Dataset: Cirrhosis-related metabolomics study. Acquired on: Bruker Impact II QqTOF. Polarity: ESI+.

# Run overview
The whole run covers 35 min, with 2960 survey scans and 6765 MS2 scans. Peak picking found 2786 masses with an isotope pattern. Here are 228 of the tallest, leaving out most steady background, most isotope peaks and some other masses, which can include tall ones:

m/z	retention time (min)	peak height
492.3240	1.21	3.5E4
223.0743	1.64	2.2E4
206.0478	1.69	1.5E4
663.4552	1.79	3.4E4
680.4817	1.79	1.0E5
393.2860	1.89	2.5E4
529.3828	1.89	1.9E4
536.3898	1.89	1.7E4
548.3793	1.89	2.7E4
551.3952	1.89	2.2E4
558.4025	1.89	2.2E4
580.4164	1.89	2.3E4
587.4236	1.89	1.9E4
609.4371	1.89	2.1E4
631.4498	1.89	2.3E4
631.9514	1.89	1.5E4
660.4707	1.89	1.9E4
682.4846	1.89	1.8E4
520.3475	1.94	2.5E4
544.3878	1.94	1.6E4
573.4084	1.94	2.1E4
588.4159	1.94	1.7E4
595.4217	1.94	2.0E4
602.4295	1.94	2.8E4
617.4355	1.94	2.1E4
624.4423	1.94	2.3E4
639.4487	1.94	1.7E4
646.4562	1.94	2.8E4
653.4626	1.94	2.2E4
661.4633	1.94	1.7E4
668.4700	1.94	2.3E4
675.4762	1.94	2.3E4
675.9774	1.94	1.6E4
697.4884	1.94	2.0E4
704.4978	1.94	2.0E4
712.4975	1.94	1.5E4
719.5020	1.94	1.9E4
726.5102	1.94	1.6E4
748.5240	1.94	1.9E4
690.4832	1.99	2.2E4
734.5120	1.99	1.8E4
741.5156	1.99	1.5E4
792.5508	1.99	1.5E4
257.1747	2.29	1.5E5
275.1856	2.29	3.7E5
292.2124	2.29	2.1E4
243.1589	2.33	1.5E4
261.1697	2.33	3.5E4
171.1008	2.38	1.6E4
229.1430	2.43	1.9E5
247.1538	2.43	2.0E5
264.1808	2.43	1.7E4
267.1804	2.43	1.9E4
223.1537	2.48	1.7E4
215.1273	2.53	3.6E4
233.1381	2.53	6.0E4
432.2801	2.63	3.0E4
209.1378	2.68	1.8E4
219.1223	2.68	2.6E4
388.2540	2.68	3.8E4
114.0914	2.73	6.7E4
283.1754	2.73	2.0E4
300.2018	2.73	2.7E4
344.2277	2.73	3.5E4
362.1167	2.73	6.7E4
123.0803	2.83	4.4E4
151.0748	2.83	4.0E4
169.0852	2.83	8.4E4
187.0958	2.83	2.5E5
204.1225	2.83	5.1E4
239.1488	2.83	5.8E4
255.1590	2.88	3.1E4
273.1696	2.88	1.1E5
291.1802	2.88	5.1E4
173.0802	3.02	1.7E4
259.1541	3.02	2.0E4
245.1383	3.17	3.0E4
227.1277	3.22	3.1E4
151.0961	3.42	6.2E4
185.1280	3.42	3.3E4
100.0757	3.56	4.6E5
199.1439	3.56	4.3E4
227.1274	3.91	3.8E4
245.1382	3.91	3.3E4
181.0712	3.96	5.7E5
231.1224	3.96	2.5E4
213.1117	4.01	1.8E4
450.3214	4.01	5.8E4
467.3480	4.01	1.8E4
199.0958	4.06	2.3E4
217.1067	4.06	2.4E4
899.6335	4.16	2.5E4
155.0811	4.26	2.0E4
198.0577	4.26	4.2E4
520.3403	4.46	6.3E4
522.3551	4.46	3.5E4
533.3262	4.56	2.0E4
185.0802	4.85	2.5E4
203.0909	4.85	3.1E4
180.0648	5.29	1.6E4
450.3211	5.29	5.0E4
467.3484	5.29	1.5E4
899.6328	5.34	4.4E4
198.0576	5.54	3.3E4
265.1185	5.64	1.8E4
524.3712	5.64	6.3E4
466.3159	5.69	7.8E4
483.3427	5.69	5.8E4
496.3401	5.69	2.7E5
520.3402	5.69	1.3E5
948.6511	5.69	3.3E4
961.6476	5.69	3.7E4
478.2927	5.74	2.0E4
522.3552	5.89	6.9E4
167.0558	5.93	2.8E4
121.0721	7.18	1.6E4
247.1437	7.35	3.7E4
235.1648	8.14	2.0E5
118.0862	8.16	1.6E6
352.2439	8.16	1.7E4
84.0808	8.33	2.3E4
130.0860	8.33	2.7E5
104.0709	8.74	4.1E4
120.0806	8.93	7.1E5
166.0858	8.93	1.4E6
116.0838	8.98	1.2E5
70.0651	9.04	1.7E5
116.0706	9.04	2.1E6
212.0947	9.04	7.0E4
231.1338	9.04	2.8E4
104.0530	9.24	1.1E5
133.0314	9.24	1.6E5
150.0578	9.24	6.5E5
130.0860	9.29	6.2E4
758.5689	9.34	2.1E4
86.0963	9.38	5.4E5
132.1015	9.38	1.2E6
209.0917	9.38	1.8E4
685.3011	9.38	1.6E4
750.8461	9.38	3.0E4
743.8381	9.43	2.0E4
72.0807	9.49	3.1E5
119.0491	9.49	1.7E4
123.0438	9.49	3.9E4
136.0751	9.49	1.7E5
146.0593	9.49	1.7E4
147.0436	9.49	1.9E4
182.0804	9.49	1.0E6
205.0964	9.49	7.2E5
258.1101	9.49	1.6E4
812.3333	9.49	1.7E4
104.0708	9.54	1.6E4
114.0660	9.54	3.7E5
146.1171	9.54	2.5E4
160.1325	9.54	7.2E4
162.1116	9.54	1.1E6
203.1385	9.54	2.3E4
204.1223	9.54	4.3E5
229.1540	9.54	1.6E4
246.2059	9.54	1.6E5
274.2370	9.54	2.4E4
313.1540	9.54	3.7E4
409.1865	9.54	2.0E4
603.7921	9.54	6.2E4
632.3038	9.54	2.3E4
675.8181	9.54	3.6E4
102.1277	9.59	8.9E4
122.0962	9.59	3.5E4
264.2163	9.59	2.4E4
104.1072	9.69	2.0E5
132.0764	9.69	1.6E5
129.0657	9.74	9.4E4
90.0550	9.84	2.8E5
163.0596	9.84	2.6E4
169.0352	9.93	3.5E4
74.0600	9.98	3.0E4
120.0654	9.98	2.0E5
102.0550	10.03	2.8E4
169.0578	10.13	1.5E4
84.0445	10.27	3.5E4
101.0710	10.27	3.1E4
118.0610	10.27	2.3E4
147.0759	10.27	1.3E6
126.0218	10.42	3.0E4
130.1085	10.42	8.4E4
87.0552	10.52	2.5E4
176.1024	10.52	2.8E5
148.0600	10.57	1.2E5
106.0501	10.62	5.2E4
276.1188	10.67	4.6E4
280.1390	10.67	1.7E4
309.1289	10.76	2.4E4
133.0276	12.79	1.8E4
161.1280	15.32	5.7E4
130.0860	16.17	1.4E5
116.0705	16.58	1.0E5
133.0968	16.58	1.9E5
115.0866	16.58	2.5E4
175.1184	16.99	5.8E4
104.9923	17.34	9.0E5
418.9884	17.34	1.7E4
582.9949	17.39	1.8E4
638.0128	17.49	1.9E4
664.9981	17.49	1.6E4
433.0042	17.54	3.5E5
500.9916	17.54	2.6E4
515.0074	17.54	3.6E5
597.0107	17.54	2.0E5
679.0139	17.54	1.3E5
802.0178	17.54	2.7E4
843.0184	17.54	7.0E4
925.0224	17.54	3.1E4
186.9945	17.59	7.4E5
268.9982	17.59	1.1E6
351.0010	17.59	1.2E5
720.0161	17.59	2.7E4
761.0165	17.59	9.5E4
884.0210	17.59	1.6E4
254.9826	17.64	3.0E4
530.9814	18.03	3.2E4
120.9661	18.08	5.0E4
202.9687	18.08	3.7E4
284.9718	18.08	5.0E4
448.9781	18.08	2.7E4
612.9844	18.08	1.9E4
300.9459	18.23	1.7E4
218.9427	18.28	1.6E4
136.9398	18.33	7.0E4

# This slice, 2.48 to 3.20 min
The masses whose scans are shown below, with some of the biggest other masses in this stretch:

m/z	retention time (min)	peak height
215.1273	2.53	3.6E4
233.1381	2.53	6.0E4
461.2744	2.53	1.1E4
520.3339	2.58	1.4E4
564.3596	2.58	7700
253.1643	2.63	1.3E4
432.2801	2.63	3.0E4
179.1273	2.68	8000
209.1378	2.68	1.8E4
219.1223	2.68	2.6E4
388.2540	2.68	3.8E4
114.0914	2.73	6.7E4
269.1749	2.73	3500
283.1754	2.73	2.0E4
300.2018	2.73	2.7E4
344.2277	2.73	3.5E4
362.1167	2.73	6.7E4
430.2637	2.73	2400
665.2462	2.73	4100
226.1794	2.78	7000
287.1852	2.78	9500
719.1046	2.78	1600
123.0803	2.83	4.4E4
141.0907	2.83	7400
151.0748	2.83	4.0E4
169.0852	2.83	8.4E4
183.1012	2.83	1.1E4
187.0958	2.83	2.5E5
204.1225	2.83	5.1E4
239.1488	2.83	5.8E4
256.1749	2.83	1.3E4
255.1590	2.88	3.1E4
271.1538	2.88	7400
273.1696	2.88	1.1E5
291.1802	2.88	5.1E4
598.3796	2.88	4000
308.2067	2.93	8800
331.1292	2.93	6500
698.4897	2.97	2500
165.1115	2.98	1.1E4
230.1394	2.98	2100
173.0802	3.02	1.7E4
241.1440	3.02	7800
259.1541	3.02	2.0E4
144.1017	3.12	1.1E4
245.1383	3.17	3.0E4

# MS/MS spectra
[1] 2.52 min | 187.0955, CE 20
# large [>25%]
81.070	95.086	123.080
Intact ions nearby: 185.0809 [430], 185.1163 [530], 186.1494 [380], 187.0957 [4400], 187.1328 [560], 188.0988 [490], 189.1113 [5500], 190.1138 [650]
Neutral losses: CH2O2 + H2O to 123.080. Ion C9H15O4+, likely [M+H]+ of C9H14O4; structure open. Confidence 0.98.

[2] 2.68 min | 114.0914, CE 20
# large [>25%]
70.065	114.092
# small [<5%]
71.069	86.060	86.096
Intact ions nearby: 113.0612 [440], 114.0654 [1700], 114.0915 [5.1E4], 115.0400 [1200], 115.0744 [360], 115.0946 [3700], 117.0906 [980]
Ion C6H12NO+, likely [M+H]+ of C6H11NO; structure open. Confidence 0.77.
Ranked candidates for C6H11NO [M+H]+:
- 26% 2,4,5-trimethyl-2,5-dihydro-1,3-oxazole, CC1=NC(C)OC1C
- 74% none of these

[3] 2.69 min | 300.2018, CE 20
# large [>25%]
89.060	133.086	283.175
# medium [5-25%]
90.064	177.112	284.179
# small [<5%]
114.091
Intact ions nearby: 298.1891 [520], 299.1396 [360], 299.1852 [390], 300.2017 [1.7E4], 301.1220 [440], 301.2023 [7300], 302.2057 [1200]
Neutral losses: NH3 to 283.175. By mass alone: 89.060 C4H9O2+. Formula: undetermined. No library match.

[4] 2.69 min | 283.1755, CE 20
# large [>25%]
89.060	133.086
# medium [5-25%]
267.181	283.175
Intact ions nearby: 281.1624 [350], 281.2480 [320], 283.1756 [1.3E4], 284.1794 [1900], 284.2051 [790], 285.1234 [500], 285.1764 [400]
Likely Hexaethylene glycol, OCCOCCOCCOCCOCCOCCO (C12H26O7, [M+H]+). Confidence 0.73.
Ranked candidates for C12H26O7 [M+H]+:
- 73% Hexaethylene glycol, OCCOCCOCCOCCOCCOCCO
- 12% COCCOCCOCCOCCOCCOCO
- 15% none of these

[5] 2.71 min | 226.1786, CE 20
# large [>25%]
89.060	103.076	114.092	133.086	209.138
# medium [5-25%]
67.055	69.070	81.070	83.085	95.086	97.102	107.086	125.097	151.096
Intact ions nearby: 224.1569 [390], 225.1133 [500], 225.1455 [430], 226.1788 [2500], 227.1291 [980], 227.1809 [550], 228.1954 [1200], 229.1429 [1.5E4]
Ion formula probably C13H24NO2+. Confidence 0.69.

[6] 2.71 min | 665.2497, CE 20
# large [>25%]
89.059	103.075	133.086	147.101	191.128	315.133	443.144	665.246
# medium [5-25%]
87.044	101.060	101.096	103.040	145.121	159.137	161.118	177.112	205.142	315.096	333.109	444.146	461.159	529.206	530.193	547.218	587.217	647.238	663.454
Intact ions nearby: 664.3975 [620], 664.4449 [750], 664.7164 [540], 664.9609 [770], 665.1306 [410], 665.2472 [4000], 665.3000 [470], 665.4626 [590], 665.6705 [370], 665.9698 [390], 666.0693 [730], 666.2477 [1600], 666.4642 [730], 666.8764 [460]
Neutral losses: H2O to 647.238. By mass alone: 89.059 C4H9O2+, 87.044 C4H7O2+. Tentative formulas, best first: C38H37N2O9+ 0.21. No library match.

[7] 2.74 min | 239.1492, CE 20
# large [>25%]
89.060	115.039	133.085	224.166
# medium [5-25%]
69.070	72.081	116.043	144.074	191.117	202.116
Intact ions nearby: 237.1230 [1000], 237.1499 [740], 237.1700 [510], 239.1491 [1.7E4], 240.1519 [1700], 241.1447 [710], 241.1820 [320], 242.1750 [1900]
Likely pentaethylene glycol, OCCOCCOCCOCCOCCO (C10H22O6, [M+H]+). Confidence 0.71.
Ranked candidates for C10H22O6 [M+H]+:
- 71% pentaethylene glycol, OCCOCCOCCOCCOCCO
- 29% none of these

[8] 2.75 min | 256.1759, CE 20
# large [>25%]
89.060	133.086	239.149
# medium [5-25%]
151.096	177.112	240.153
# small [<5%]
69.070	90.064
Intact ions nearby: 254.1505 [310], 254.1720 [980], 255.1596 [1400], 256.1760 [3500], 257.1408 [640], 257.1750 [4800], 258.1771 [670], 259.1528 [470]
Appears at about the same time as scan 7, and together they fit one molecule, C10H22O6, as [M+H]+ there and [M+NH4]+ here. pentaethylene glycol, OCCOCCOCCOCCOCCO; C10H22O6, [M+NH4]+. No standard was run. Confidence 0.91.
Ranked candidates for C10H22O6 [M+NH4]+:
- 91% pentaethylene glycol, OCCOCCOCCOCCOCCO
- 9% none of these

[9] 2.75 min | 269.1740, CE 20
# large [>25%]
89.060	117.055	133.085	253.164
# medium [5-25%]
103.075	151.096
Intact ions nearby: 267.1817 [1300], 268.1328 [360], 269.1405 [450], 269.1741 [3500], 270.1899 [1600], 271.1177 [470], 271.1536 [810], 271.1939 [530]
Ion formula probably C15H25O4+. This ion alone may not settle the call. Confidence 0.85.

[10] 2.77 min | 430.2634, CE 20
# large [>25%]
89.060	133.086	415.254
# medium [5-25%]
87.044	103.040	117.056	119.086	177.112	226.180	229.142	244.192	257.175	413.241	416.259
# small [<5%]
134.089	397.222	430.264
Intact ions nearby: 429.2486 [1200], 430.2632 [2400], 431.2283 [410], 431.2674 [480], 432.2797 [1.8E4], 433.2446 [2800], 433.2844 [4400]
By mass alone: 89.060 C4H9O2+, 87.044 C4H7O2+. Formula: undetermined. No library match.

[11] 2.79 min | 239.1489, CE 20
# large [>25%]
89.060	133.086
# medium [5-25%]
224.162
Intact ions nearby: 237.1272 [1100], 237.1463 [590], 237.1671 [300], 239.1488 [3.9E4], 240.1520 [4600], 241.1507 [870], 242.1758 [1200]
Ion formula probably C10H23O6+. Confidence 0.72.
Ranked candidates for C10H22O6 [M+H]+:
- 46% pentaethylene glycol, OCCOCCOCCOCCOCCO
- 54% none of these

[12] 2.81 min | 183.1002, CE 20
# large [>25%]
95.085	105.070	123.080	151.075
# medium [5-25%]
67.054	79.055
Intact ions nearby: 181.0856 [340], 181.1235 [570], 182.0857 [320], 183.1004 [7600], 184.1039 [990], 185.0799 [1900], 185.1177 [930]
Neutral losses: CH4O to 151.075, C2H4O2 to 123.080. Ion C10H15O3+, likely [M+H]+ of C10H14O3; structure open. Confidence 0.73.

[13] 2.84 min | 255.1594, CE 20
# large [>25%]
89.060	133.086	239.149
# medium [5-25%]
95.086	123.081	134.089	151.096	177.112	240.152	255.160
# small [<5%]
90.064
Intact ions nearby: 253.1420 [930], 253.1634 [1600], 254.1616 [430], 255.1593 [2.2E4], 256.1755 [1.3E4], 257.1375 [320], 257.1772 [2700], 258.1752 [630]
Ion formula probably C14H23O4+. This ion alone may not settle the call. Confidence 0.71.

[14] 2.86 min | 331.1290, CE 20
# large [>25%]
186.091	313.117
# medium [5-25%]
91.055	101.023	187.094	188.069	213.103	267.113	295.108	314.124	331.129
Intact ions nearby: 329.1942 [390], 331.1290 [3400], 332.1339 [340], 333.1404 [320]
Neutral losses: H2O to 313.117, 2 H2O to 295.108, CH2O2 + H2O to 267.113. Ion formula probably C17H19N2O5+. Confidence 0.69.

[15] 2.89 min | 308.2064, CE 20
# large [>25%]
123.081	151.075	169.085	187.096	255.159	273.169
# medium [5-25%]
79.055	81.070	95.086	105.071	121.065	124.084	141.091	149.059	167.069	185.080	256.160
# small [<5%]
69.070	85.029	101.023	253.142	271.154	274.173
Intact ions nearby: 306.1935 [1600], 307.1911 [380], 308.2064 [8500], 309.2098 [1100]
Neutral losses: H2O + NH3 to 273.169. Ion C14H30NO6+, likely [M+NH4]+ of C14H26O6; structure open. Confidence 0.89.

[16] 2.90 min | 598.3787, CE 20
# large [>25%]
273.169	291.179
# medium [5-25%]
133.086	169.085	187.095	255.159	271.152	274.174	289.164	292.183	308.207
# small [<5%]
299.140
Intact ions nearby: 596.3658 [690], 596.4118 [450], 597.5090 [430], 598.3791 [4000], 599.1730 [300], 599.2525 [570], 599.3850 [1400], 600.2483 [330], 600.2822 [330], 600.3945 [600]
Tentative formulas, best first: C28H56NO12+ 0.29. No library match.

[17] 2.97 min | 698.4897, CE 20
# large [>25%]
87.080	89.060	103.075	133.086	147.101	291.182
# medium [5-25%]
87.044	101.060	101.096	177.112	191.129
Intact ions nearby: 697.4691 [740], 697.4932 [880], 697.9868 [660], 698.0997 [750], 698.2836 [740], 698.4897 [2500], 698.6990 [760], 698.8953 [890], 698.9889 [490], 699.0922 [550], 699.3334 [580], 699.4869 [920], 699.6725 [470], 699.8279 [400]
By mass alone: 89.060 C4H9O2+, 87.044 C4H7O2+. Formula: undetermined. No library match. The spectrum may be mixed.

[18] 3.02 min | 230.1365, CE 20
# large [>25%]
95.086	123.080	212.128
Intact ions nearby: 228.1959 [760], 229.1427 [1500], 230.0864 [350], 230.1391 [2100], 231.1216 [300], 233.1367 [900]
Neutral losses: H2O to 212.128. Ion formula probably C11H20NO4+. Confidence 0.90.

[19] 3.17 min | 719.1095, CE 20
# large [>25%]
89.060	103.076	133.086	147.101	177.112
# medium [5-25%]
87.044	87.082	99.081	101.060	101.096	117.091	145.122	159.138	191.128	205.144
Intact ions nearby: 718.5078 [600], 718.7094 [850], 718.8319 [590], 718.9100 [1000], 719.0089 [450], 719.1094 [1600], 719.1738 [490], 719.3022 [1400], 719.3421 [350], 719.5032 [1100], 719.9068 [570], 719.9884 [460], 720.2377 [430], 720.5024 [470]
By mass alone: 89.060 C4H9O2+, 87.044 C4H7O2+. Tentative formulas, best first: C31H27O20+ 0.43; C28H31O20S+ 0.16. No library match. The spectrum may be mixed.

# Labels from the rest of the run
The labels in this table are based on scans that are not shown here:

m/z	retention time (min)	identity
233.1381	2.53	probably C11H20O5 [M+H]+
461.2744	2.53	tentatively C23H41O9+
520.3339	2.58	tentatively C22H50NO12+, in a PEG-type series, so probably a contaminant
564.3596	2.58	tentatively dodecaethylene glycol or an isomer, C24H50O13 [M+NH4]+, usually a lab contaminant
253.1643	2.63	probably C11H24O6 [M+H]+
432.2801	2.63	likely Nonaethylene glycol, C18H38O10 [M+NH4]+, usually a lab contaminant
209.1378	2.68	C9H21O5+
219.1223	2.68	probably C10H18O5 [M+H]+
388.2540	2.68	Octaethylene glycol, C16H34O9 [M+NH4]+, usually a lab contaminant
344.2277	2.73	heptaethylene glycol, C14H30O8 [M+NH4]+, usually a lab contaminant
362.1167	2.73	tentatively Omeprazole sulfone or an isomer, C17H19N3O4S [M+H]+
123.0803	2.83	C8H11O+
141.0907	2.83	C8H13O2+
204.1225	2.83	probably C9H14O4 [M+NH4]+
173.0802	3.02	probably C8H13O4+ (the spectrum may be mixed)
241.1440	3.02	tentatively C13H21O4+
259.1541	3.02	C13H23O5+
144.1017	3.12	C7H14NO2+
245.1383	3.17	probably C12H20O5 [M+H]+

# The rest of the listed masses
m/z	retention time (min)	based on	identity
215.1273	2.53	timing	probably [M+H-H2O]+ of the molecule that gives 233.1381 (C11H20O5)
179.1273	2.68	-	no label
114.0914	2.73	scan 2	probably C6H11NO [M+H]+
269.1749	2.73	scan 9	tentatively C15H25O4+
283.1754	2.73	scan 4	likely Hexaethylene glycol, C12H26O7 [M+H]+, usually a lab contaminant
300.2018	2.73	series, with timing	probably [M+NH4]+ of the molecule that gives 283.1754 (likely Hexaethylene glycol), usually a lab contaminant
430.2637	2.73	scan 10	no label
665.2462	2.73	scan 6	no label
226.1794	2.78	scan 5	tentatively C13H24NO2+
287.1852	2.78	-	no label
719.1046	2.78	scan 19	no label
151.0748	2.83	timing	probably [M+H-2H2O]+ of the molecule that gives 204.1225 (C9H14O4)
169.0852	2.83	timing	probably [M+H-H2O]+ of the molecule that gives 204.1225 (C9H14O4)
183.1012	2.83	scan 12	probably C10H14O3 [M+H]+
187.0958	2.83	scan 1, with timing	probably [M+H]+ of the molecule that gives 204.1225 (C9H14O4)
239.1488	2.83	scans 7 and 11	likely pentaethylene glycol, C10H22O6 [M+H]+, usually a lab contaminant
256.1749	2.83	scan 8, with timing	probably [M+NH4]+ of the molecule that gives 239.1488 (likely pentaethylene glycol), usually a lab contaminant
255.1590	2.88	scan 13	tentatively C14H23O4+
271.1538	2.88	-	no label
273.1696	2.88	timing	probably [M+H-H2O]+ of the molecule that gives 308.2067 (C14H26O6)
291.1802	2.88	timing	probably [M+H]+ of the molecule that gives 308.2067 (C14H26O6)
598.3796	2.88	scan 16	no label
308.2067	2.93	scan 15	probably C14H26O6 [M+NH4]+
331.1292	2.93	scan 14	tentatively C17H19N2O5+
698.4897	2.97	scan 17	no label
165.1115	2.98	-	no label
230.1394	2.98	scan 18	tentatively C11H20NO4+

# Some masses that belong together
- At 2.53 min, 2 masses probably come from one molecule, C11H20O5: 233.1381 [M+H]+ and 215.1273 [M+H-H2O]+.
- At 2.73 min, 2 masses probably come from one molecule, likely Hexaethylene glycol (C12H26O7), usually a lab contaminant: 283.1754 [M+H]+ and 300.2018 [M+NH4]+.
- At 2.83 min, 2 masses probably come from one molecule, likely pentaethylene glycol (C10H22O6), usually a lab contaminant: 239.1488 [M+H]+ and 256.1749 [M+NH4]+.
- At 2.83 min, 4 masses probably come from one molecule, C9H14O4: 204.1225 [M+NH4]+, 187.0958 [M+H]+, 169.0852 [M+H-H2O]+ and 151.0748 [M+H-2H2O]+.
- At 2.93 min, 3 masses probably come from one molecule, C14H26O6: 308.2067 [M+NH4]+, 291.1802 [M+H]+ and 273.1696 [M+H-H2O]+.